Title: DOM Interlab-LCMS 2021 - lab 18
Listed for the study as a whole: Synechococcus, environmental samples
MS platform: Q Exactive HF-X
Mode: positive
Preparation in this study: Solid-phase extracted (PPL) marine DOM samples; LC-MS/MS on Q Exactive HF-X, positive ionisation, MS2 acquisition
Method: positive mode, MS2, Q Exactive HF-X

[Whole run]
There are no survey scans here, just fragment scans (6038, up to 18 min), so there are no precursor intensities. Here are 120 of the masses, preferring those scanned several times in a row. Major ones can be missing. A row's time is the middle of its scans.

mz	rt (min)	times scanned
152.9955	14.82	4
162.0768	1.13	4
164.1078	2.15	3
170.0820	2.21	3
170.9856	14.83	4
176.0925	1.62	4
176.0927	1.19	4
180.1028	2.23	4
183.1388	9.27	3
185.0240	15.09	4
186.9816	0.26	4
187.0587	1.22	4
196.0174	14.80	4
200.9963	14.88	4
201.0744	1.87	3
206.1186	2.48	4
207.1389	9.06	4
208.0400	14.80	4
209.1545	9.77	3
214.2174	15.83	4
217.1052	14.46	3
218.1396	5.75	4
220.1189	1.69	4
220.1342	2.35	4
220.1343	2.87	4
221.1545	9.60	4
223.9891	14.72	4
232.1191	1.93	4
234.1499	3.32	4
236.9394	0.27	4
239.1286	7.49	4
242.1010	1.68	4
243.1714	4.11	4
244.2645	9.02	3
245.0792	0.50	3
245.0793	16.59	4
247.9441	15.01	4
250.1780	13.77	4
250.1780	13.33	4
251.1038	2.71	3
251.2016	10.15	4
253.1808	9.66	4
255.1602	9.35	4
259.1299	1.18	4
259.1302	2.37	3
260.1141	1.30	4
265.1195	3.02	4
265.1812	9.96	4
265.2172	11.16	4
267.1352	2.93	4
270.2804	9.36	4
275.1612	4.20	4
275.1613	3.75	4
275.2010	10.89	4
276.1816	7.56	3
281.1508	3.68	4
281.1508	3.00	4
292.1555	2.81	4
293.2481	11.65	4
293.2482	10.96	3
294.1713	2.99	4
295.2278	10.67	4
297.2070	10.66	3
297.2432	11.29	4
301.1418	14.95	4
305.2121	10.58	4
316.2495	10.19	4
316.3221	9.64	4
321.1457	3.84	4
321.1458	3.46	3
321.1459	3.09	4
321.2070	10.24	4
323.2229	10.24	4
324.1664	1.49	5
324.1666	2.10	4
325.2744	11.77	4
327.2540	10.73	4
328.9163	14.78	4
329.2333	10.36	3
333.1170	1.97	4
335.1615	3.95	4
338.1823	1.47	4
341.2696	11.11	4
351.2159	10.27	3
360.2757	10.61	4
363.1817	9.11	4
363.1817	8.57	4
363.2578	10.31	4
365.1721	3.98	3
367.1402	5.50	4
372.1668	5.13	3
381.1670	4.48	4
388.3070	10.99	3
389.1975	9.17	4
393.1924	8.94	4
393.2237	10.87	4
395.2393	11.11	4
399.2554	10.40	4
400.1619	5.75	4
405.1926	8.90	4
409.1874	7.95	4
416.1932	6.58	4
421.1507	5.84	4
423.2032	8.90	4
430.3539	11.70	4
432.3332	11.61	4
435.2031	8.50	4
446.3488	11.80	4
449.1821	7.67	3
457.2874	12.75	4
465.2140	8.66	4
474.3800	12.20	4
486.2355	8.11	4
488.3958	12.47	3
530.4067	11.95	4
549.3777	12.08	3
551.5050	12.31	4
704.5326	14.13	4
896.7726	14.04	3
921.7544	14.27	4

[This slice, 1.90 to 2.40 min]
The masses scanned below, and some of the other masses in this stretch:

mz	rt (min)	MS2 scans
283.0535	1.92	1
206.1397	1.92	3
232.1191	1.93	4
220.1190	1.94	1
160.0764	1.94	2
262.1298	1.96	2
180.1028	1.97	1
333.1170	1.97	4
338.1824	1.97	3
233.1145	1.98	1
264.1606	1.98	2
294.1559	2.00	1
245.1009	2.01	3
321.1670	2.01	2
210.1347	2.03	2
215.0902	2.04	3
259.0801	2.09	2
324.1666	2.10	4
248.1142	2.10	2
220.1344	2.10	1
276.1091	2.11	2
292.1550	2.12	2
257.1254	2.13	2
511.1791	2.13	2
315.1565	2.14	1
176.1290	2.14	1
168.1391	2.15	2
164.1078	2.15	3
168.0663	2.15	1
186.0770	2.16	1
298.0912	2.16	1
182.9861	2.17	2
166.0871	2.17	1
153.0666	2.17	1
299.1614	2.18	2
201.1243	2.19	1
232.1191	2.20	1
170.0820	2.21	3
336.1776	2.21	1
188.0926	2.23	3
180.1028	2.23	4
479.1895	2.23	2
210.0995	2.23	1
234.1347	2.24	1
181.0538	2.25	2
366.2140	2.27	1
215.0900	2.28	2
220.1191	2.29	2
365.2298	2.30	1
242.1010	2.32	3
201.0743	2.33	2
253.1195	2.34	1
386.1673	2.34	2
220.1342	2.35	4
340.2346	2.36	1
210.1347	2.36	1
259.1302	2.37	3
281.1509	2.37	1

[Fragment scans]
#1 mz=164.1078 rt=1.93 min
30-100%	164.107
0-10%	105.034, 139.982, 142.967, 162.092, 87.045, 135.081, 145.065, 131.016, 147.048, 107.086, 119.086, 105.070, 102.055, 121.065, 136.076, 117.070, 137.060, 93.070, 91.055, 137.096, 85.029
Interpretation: Likely formula C10H13NO ([M+H]+, ion C10H14NO+).
Fragment ions: m/z 91.055 C7H7+ (C3H7NO lost); m/z 93.070 C7H9+ (C3H5NO lost); m/z 105.034 C7H5O+ (C3H9N lost); m/z 105.070 C8H9+ (C2H5NO lost); m/z 107.086 C8H11+ (C2H3NO lost); m/z 117.070 C9H9+ (CH5NO lost); m/z 119.086 C9H11+ (CH3NO lost); m/z 121.065 C8H9O+ (C2H5N lost); m/z 135.081 C9H11O+ (CH3N lost); m/z 136.076 C8H10NO+ (C2H4 lost); m/z 137.096 C9H13O+ (HCN lost); m/z 164.107 precursor

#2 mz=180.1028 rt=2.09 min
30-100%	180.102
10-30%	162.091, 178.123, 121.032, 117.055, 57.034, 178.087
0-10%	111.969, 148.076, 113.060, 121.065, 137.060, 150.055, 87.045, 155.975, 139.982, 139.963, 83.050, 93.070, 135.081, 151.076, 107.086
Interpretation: Composition C10H14NO2+; not identified further.
Fragment ions: m/z 57.034 C3H5O+ (C7H9NO lost); m/z 83.050 C5H7O+ (C5H7NO lost); m/z 87.045 C4H7O2+ (C6H7N lost); m/z 93.070 C7H9+ (C3H5NO2 lost); m/z 107.086 C8H11+ (C2H3NO2 lost); m/z 113.060 C6H9O2+ (C4H5N lost); m/z 121.065 C8H9O+ (C2H5NO lost); m/z 135.081 C9H11O+ (CH3NO lost); m/z 137.060 C8H9O2+ (C2H5N lost); m/z 148.076 C9H10NO+ (CH4O lost); m/z 150.055 C8H8NO2+ (C2H6 lost); m/z 151.076 C9H11O2+ (CH3N lost); m/z 162.091 C10H12NO+ (H2O lost); m/z 180.102 precursor

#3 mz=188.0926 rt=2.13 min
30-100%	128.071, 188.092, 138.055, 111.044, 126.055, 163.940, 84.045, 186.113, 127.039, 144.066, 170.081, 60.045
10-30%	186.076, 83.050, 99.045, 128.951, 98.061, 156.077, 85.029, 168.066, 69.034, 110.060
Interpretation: Composition C8H14NO4+; not identified further.
Fragment ions: m/z 60.045 C2H6NO+ (C6H8O3 lost); m/z 69.034 C4H5O+ (C4H9NO3 lost); m/z 83.050 C5H7O+ (C3H7NO3 lost); m/z 84.045 C4H6NO+ (C4H8O3 lost); m/z 85.029 C4H5O2+ (C4H9NO2 lost); m/z 98.061 C5H8NO+ (C3H6O3 lost); m/z 99.045 C5H7O2+ (C3H7NO2 lost); m/z 110.060 C6H8NO+ (C2H6O3 lost); m/z 111.044 C6H7O2+ (C2H7NO2 lost); m/z 126.055 C6H8NO2+ (C2H6O2 lost); m/z 127.039 C6H7O3+ (C2H7NO lost); m/z 128.071 C6H10NO2+ (C2H4O2 lost); m/z 138.055 C7H8NO2+; m/z 144.066 C6H10NO3+ (C2H4O lost); m/z 170.081 C8H12NO3+ (H2O lost); m/z 188.092 precursor

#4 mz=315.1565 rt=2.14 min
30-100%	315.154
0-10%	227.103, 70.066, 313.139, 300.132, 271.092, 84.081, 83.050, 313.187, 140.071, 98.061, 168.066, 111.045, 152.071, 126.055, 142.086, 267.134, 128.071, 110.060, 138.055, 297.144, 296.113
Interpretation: Composition C14H23N2O6+; not identified further.
Fragment ions: m/z 70.066 C4H8N+; m/z 83.050 C5H7O+; m/z 84.081 C5H10N+; m/z 98.061 C5H8NO+; m/z 110.060 C6H8NO+; m/z 111.045 C6H7O2+; m/z 126.055 C6H8NO2+ (C8H15NO4 lost); m/z 128.071 C6H10NO2+ (C8H13NO4 lost); m/z 138.055 C7H8NO2+ (C7H15NO4 lost); m/z 140.071 C7H10NO2+ (C7H13NO4 lost); m/z 142.086 C7H12NO2+ (C7H11NO4 lost); m/z 152.071 C8H10NO2+ (C6H13NO4 lost); m/z 168.066 C8H10NO3+ (C6H13NO3 lost); m/z 227.103 C10H15N2O4+ (C4H8O2 lost); m/z 267.134 C13H19N2O4+ (CH4O2 lost); m/z 271.092 C11H15N2O6+ (C3H8 lost); m/z 297.144 C14H21N2O5+ (H2O lost); m/z 300.132 C13H20N2O6+•; m/z 315.154 precursor

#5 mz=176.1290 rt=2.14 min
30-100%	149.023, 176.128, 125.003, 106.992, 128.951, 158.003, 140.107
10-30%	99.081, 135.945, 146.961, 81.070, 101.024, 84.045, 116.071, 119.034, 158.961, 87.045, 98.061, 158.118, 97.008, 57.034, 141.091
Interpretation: Likely formula C8H17NO3 ([M+H]+, ion C8H18NO3+). Much of the strong signal is not assigned to this ion.

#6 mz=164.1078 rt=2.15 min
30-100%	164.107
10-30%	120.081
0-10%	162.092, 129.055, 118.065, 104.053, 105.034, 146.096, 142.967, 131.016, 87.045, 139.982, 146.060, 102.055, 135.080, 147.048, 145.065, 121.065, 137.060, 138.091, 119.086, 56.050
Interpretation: Likely formula C10H13NO ([M+H]+, ion C10H14NO+).

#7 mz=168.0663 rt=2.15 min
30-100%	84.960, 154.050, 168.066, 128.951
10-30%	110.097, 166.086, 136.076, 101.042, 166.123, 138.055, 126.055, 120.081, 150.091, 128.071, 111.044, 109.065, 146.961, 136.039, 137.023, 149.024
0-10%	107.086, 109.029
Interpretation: Likely formula C8H9NO3 ([M+H]+, ion C8H10NO3+).

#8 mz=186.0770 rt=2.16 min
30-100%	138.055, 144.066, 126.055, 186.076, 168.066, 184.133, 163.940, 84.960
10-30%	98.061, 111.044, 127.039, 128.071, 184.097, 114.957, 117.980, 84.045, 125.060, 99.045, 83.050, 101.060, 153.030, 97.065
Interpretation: Composition C8H12NO4+; not identified further.
Fragment ions: m/z 83.050 C5H7O+ (C3H5NO3 lost); m/z 84.045 C4H6NO+ (C4H6O3 lost); m/z 97.065 C6H9O+ (C2H3NO3 lost); m/z 98.061 C5H8NO+ (C3H4O3 lost); m/z 99.045 C5H7O2+ (C3H5NO2 lost); m/z 101.060 C5H9O2+ (C3H3NO2 lost); m/z 111.044 C6H7O2+ (C2H5NO2 lost); m/z 125.060 C7H9O2+ (CH3NO2 lost); m/z 126.055 C6H8NO2+ (C2H4O2 lost); m/z 127.039 C6H7O3+ (C2H5NO lost); m/z 128.071 C6H10NO2+ (C2H2O2 lost); m/z 138.055 C7H8NO2+ (CH4O2 lost); m/z 144.066 C6H10NO3+ (C2H2O lost); m/z 168.066 C8H10NO3+ (H2O lost); m/z 186.076 precursor

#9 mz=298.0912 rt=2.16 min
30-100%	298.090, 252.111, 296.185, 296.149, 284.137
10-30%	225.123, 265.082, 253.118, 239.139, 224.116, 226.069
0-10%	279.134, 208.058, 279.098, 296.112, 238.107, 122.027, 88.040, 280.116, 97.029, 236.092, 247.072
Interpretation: Composition C11H17NNaO7+; not identified further. This ion alone may not settle the call.

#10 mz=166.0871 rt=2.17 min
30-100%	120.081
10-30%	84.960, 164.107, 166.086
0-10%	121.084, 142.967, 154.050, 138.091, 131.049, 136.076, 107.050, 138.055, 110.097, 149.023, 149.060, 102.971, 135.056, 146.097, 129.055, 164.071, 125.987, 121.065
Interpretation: Composition C9H12NO2+; not identified further.
Fragment ions: m/z 120.081 C8H10N+ (CH2O2 lost); m/z 138.091 C8H12NO+ (CO lost); m/z 166.086 precursor
Ranked candidates: Cinnamic acid, O=C(O)C=Cc1ccccc1 as [M+NH4]+, p=24%; Phenylalanine, NC(Cc1ccccc1)C(=O)O as [M+H]+, p=10%; not listed, p=66%

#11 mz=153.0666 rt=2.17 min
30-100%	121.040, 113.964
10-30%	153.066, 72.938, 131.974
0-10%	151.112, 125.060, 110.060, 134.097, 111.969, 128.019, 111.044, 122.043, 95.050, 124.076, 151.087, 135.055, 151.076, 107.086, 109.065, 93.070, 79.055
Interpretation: Likely formula C7H8N2O2 ([M+H]+, ion C7H9N2O2+).
Fragment ions: m/z 95.050 C6H7O+ (CH2N2O lost); m/z 110.060 C6H8NO+ (HNCO lost); m/z 111.044 C6H7O2+ (CH2N2 lost); m/z 121.040 C6H5N2O+ (CH4O lost); m/z 135.055 C7H7N2O+ (H2O lost); m/z 153.066 precursor

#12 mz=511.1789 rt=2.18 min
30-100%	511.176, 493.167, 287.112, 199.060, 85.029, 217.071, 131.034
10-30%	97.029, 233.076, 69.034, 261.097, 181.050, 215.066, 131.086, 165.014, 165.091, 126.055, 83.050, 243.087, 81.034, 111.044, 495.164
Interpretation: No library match. Candidate ion formulas, none certain: C19H31N2O14+, score 0.67. Under C19H31N2O14+: assigned ions: 493.167 C19H29N2O13+, 287.112 C13H19O7+, 261.097 C11H17O7+, 243.087 C11H15O6+, 233.076 C8H13N2O6+, 217.071 C9H13O6+, 215.066 C8H11N2O5+, 199.060 C9H11O5+, 181.050 C9H9O4+, 165.091 C10H13O2+, 165.014 C3H5N2O6+, 131.086 C10H11+, 131.034 C5H7O4+, 126.055 C6H8NO2+, 111.044 C6H7O2+, 97.029 C5H5O2+, 85.029 C4H5O2+, 83.050 C5H7O+, 81.034 C5H5O+, 69.034 C4H5O+. Neutral losses: H2O to 493.167.

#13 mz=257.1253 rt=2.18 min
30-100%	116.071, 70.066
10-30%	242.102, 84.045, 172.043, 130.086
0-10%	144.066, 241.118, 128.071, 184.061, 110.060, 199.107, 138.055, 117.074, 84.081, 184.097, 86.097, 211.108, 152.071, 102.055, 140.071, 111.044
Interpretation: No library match. Candidate ion formulas, none certain: C10H17N4O4+, score 0.34. By mass alone: 144.066 C6H10NO3+, 116.071 C5H10NO2+, 84.045 C4H6NO+, 70.066 C4H8N+. Often a marker: 70.066 (proline immonium); isomers are possible.

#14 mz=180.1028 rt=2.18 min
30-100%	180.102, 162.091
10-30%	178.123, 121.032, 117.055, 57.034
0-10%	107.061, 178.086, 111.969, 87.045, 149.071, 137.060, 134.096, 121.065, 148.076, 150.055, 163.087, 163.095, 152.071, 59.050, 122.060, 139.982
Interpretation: Composition C10H14NO2+; not identified further.

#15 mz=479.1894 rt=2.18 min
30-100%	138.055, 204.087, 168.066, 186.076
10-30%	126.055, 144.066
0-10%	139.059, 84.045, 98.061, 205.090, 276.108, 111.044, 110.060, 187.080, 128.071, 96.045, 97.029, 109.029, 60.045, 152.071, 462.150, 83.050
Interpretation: Likely (NAG)(NAM)-None, CC(=O)NC1C(OC2C(CO)OC(O)C(NC(C)=O)C2OC(C)C(=O)O)OC(CO)C(O)C1O or a close isomer (C19H32N2O13, [M+H-H2O]+). Class: Organooxygen compounds.
Fragment ions: m/z 84.045 C4H6NO+; m/z 98.061 C5H8NO+; m/z 126.055 C6H8NO2+; m/z 138.055 C7H8NO2+; m/z 144.066 C6H10NO3+; m/z 168.066 C8H10NO3+; m/z 186.076 C8H12NO4+; m/z 204.087 C8H14NO5+
Ranked candidates: (NAG)(NAM)-None, CC(=O)NC1C(OC2C(CO)OC(O)C(NC(C)=O)C2OC(C)C(=O)O)OC(CO)C(O)C1O as [M+H-H2O]+, p=48%; (NAG)(anNAM)-None, CC(=O)NC1C(OC2C3COC(O3)C(NC(C)=O)C2OC(C)C(=O)O)OC(CO)C(O)C1O as [M+H]+, p=7%; beta-MurNAc-(1->4)-GlcpNAc, CC(=O)NC1C(O)OC(CO)C(OC2OC(CO)C(O)C(OC(C)C(=O)O)C2NC(C)=O)C1O as [M+H-H2O]+, p=7%; CC(=O)NC1C(OC(=O)C(C)OC2C(O)C(CO)OC(O)C2NC(C)=O)OC(CO)C(O)C1O as [M+H-H2O]+, p=3%; not listed, p=35%

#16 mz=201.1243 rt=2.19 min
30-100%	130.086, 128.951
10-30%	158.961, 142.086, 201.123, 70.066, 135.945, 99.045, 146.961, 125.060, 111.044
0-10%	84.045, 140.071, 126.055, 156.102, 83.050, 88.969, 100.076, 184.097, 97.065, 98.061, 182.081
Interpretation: Tentative composition C9H17N2O3+.
Fragment ions: m/z 70.066 C4H8N+ (C5H9NO3 lost); m/z 83.050 C5H7O+ (C4H10N2O2 lost); m/z 84.045 C4H6NO+ (C5H11NO2 lost); m/z 97.065 C6H9O+ (C3H8N2O2 lost); m/z 98.061 C5H8NO+ (C4H9NO2 lost); m/z 99.045 C5H7O2+ (C4H10N2O lost); m/z 100.076 C5H10NO+ (C4H7NO2 lost); m/z 111.044 C6H7O2+ (C3H10N2O lost); m/z 125.060 C7H9O2+ (C2H8N2O lost); m/z 126.055 C6H8NO2+ (C3H9NO lost); m/z 130.086 C6H12NO2+ (C3H5NO lost); m/z 140.071 C7H10NO2+ (C2H7NO lost); m/z 142.086 C7H12NO2+ (C2H5NO lost); m/z 156.102 C8H14NO2+ (CH3NO lost); m/z 184.097 C9H14NO3+ (NH3 lost); m/z 201.123 precursor

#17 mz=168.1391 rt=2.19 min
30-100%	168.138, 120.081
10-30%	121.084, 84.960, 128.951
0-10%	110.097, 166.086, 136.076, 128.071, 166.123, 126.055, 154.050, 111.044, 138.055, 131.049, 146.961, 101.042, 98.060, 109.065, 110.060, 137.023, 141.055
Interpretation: Tentative composition C10H18NO+.
Fragment ions: m/z 110.097 C7H12N+ (C3H6O lost); m/z 120.081 C8H10N+; m/z 168.138 precursor

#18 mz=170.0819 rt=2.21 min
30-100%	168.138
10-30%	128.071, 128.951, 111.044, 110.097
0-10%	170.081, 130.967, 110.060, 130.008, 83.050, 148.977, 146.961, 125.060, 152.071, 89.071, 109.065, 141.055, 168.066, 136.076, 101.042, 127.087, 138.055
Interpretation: Composition C8H12NO3+; not identified further. Possibly formed in the source. Much of the strong signal is not assigned to this ion.

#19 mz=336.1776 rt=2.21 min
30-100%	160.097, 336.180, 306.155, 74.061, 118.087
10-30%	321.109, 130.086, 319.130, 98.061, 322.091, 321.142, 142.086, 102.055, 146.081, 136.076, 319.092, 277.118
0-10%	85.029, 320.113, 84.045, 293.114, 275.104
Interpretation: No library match. Candidate ion formulas, none certain: C13H26N3O7+, score 0.14. By mass alone: 146.081 C6H12NO3+, 118.087 C5H12NO2+, 102.055 C4H8NO2+, 98.061 C5H8NO+, 85.029 C4H5O2+, 84.045 C4H6NO+, 74.061 C3H8NO+.

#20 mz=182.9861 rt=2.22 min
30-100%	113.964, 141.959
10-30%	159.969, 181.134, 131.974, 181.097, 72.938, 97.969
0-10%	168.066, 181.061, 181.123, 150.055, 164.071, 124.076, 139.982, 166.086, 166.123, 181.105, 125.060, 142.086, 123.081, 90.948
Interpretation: Reads as inorganic or metal-containing ion.

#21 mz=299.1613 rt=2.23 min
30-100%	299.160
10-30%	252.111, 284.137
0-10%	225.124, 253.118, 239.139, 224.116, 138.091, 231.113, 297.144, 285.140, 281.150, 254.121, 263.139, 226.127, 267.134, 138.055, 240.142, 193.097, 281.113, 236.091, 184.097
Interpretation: Likely formula C14H22N2O5 ([M+H]+, ion C14H23N2O5+). Class: Carboxylic acids and derivatives.
Fragment ions: m/z 138.055 C7H8NO2+ (C7H15NO3 lost); m/z 138.091 C8H12NO+ (C6H11NO4 lost); m/z 184.097 C9H14NO3+ (C5H9NO2 lost); m/z 193.097 C10H13N2O2+ (C4H10O3 lost); m/z 224.116 C11H16N2O3+•; m/z 225.124 C11H17N2O3+ (C3H6O2 lost); m/z 231.113 C13H15N2O2+; m/z 236.091 C12H14NO4+; m/z 239.139 C12H19N2O3+ (C2H4O2 lost); m/z 252.111 C12H16N2O4+•; m/z 253.118 C12H17N2O4+ (C2H6O lost); m/z 263.139 C14H19N2O3+ (2 H2O lost); m/z 267.134 C13H19N2O4+ (CH4O lost); m/z 281.150 C14H21N2O4+ (H2O lost); m/z 284.137 C13H20N2O5+•; m/z 299.160 precursor

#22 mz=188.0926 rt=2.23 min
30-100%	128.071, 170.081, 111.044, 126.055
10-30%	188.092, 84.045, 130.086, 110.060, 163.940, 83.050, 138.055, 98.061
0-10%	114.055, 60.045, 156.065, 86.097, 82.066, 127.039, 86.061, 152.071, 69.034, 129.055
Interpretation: Composition C8H14NO4+; not identified further. Class: Organooxygen compounds. Possibly formed in the source.
Fragment ions: m/z 60.045 C2H6NO+ (C6H8O3 lost); m/z 69.034 C4H5O+ (C4H9NO3 lost); m/z 82.066 C5H8N+ (C3H6O4 lost); m/z 83.050 C5H7O+ (C3H7NO3 lost); m/z 84.045 C4H6NO+ (C4H8O3 lost); m/z 86.061 C4H8NO+ (C4H6O3 lost); m/z 86.097 C5H12N+ (C3H2O4 lost); m/z 98.061 C5H8NO+ (C3H6O3 lost); m/z 110.060 C6H8NO+ (C2H6O3 lost); m/z 111.044 C6H7O2+ (C2H7NO2 lost); m/z 114.055 C5H8NO2+ (C3H6O2 lost); m/z 126.055 C6H8NO2+ (C2H6O2 lost); m/z 127.039 C6H7O3+ (C2H7NO lost); m/z 128.071 C6H10NO2+ (C2H4O2 lost); m/z 129.055 C6H9O3+ (C2H5NO lost); m/z 130.086 C6H12NO2+ (C2H2O2 lost); m/z 138.055 C7H8NO2+; m/z 152.071 C8H10NO2+ (2 H2O lost); m/z 156.065 C7H10NO3+ (CH4O lost); m/z 170.081 C8H12NO3+ (H2O lost); m/z 188.092 precursor

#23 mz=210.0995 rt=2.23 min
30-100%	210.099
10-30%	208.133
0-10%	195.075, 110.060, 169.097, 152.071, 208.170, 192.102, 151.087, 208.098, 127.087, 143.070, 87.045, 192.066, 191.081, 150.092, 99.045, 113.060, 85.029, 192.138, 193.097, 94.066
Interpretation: Tentative composition C8H12N5O2+. This spectrum alone may not be enough to confirm it.

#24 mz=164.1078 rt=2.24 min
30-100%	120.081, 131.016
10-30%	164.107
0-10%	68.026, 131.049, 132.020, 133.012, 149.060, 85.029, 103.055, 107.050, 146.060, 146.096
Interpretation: Composition C10H14NO+; not identified further.
Fragment ions: m/z 120.081 C8H10N+ (C2H4O lost); m/z 164.107 precursor
Ranked candidates for C10H15NO2 [M+H-H2O]+: N-Phenyldiethanolamine, OCCN(CCO)c1ccccc1, p=18%; not listed, p=82%

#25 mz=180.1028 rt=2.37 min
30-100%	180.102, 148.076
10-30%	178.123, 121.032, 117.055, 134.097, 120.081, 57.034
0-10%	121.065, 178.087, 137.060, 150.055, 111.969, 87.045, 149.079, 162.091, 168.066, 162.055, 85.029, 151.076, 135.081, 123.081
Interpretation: Composition C10H14NO2+; not identified further.
Fragment ions: m/z 57.034 C3H5O+ (C7H9NO lost); m/z 85.029 C4H5O2+ (C6H9N lost); m/z 87.045 C4H7O2+ (C6H7N lost); m/z 120.081 C8H10N+ (C2H4O2 lost); m/z 121.065 C8H9O+ (C2H5NO lost); m/z 123.081 C8H11O+ (C2H3NO lost); m/z 134.097 C9H12N+ (CH2O2 lost); m/z 135.081 C9H11O+ (CH3NO lost); m/z 137.060 C8H9O2+ (C2H5N lost); m/z 148.076 C9H10NO+ (CH4O lost); m/z 150.055 C8H8NO2+ (C2H6 lost); m/z 151.076 C9H11O2+ (CH3N lost); m/z 162.091 C10H12NO+ (H2O lost); m/z 180.102 precursor

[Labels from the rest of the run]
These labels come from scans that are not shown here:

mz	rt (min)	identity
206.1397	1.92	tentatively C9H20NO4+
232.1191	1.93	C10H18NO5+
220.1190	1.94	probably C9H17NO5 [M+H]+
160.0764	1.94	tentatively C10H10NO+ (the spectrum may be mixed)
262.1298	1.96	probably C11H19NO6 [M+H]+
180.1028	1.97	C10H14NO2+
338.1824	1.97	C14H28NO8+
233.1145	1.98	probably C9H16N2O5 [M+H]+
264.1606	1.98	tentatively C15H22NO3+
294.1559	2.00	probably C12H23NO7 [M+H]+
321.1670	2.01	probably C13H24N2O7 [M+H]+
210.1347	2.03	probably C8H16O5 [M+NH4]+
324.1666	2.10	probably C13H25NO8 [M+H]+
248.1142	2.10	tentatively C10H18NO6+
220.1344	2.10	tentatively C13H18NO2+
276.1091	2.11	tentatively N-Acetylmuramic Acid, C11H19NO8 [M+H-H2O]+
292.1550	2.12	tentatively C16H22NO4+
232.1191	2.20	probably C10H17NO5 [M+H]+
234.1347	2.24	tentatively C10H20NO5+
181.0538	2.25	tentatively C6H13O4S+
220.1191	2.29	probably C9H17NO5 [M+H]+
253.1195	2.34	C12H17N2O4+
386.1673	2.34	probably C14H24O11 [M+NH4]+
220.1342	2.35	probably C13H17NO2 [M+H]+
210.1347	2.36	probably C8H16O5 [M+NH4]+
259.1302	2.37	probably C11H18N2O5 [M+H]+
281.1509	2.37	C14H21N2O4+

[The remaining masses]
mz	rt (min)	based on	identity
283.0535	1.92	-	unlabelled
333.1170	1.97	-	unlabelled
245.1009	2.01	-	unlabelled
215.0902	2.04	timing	probably [M+Na]+ of the molecule that gives 210.1347 (C8H16O5)
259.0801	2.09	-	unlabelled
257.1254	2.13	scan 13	unlabelled
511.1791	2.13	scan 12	unlabelled
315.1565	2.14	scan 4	C14H23N2O6+
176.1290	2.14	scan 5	probably C8H17NO3 [M+H]+ (the spectrum may be mixed)
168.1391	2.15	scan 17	tentatively C10H18NO+
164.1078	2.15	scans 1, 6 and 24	probably C10H13NO [M+H]+
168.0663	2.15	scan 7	probably C8H9NO3 [M+H]+
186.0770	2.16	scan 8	C8H12NO4+
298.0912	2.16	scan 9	probably C11H17NNaO7+
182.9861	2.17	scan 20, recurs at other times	probably an inorganic or metal-containing ion (perhaps background, or a peak's tail)
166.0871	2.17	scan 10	C9H12NO2+
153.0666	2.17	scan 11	probably C7H8N2O2 [M+H]+
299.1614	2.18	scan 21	probably C14H22N2O5 [M+H]+
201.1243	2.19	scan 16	tentatively C9H17N2O3+
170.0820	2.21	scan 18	probably C8H12NO3+ (the spectrum may be mixed)
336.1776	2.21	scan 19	unlabelled
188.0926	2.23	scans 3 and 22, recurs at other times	C8H14NO4+ (perhaps background, or a peak's tail)
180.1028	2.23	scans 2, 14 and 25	C10H14NO2+
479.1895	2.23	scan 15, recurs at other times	likely (NAG)(NAM)-None or an isomer, C19H32N2O13 [M+H-H2O]+ (perhaps background, or a peak's tail)
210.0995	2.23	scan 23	tentatively C8H12N5O2+
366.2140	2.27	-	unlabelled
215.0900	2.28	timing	probably [M+Na]+ of the molecule that gives 210.1347 (C8H16O5)
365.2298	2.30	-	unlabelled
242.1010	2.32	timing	probably [M+Na]+ of the molecule that gives 220.1191 (C9H17NO5)
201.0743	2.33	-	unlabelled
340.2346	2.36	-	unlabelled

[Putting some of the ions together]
- At 2.03 min, 2 masses probably come from one molecule, C8H16O5: 210.1347 [M+NH4]+ and 215.0902 [M+Na]+.
- At 2.29 min, 2 masses probably come from one molecule, C9H17NO5: 220.1191 [M+H]+ and 242.1010 [M+Na]+.
- At 2.36 min, 2 masses probably come from one molecule, C8H16O5: 210.1347 [M+NH4]+ and 215.0900 [M+Na]+.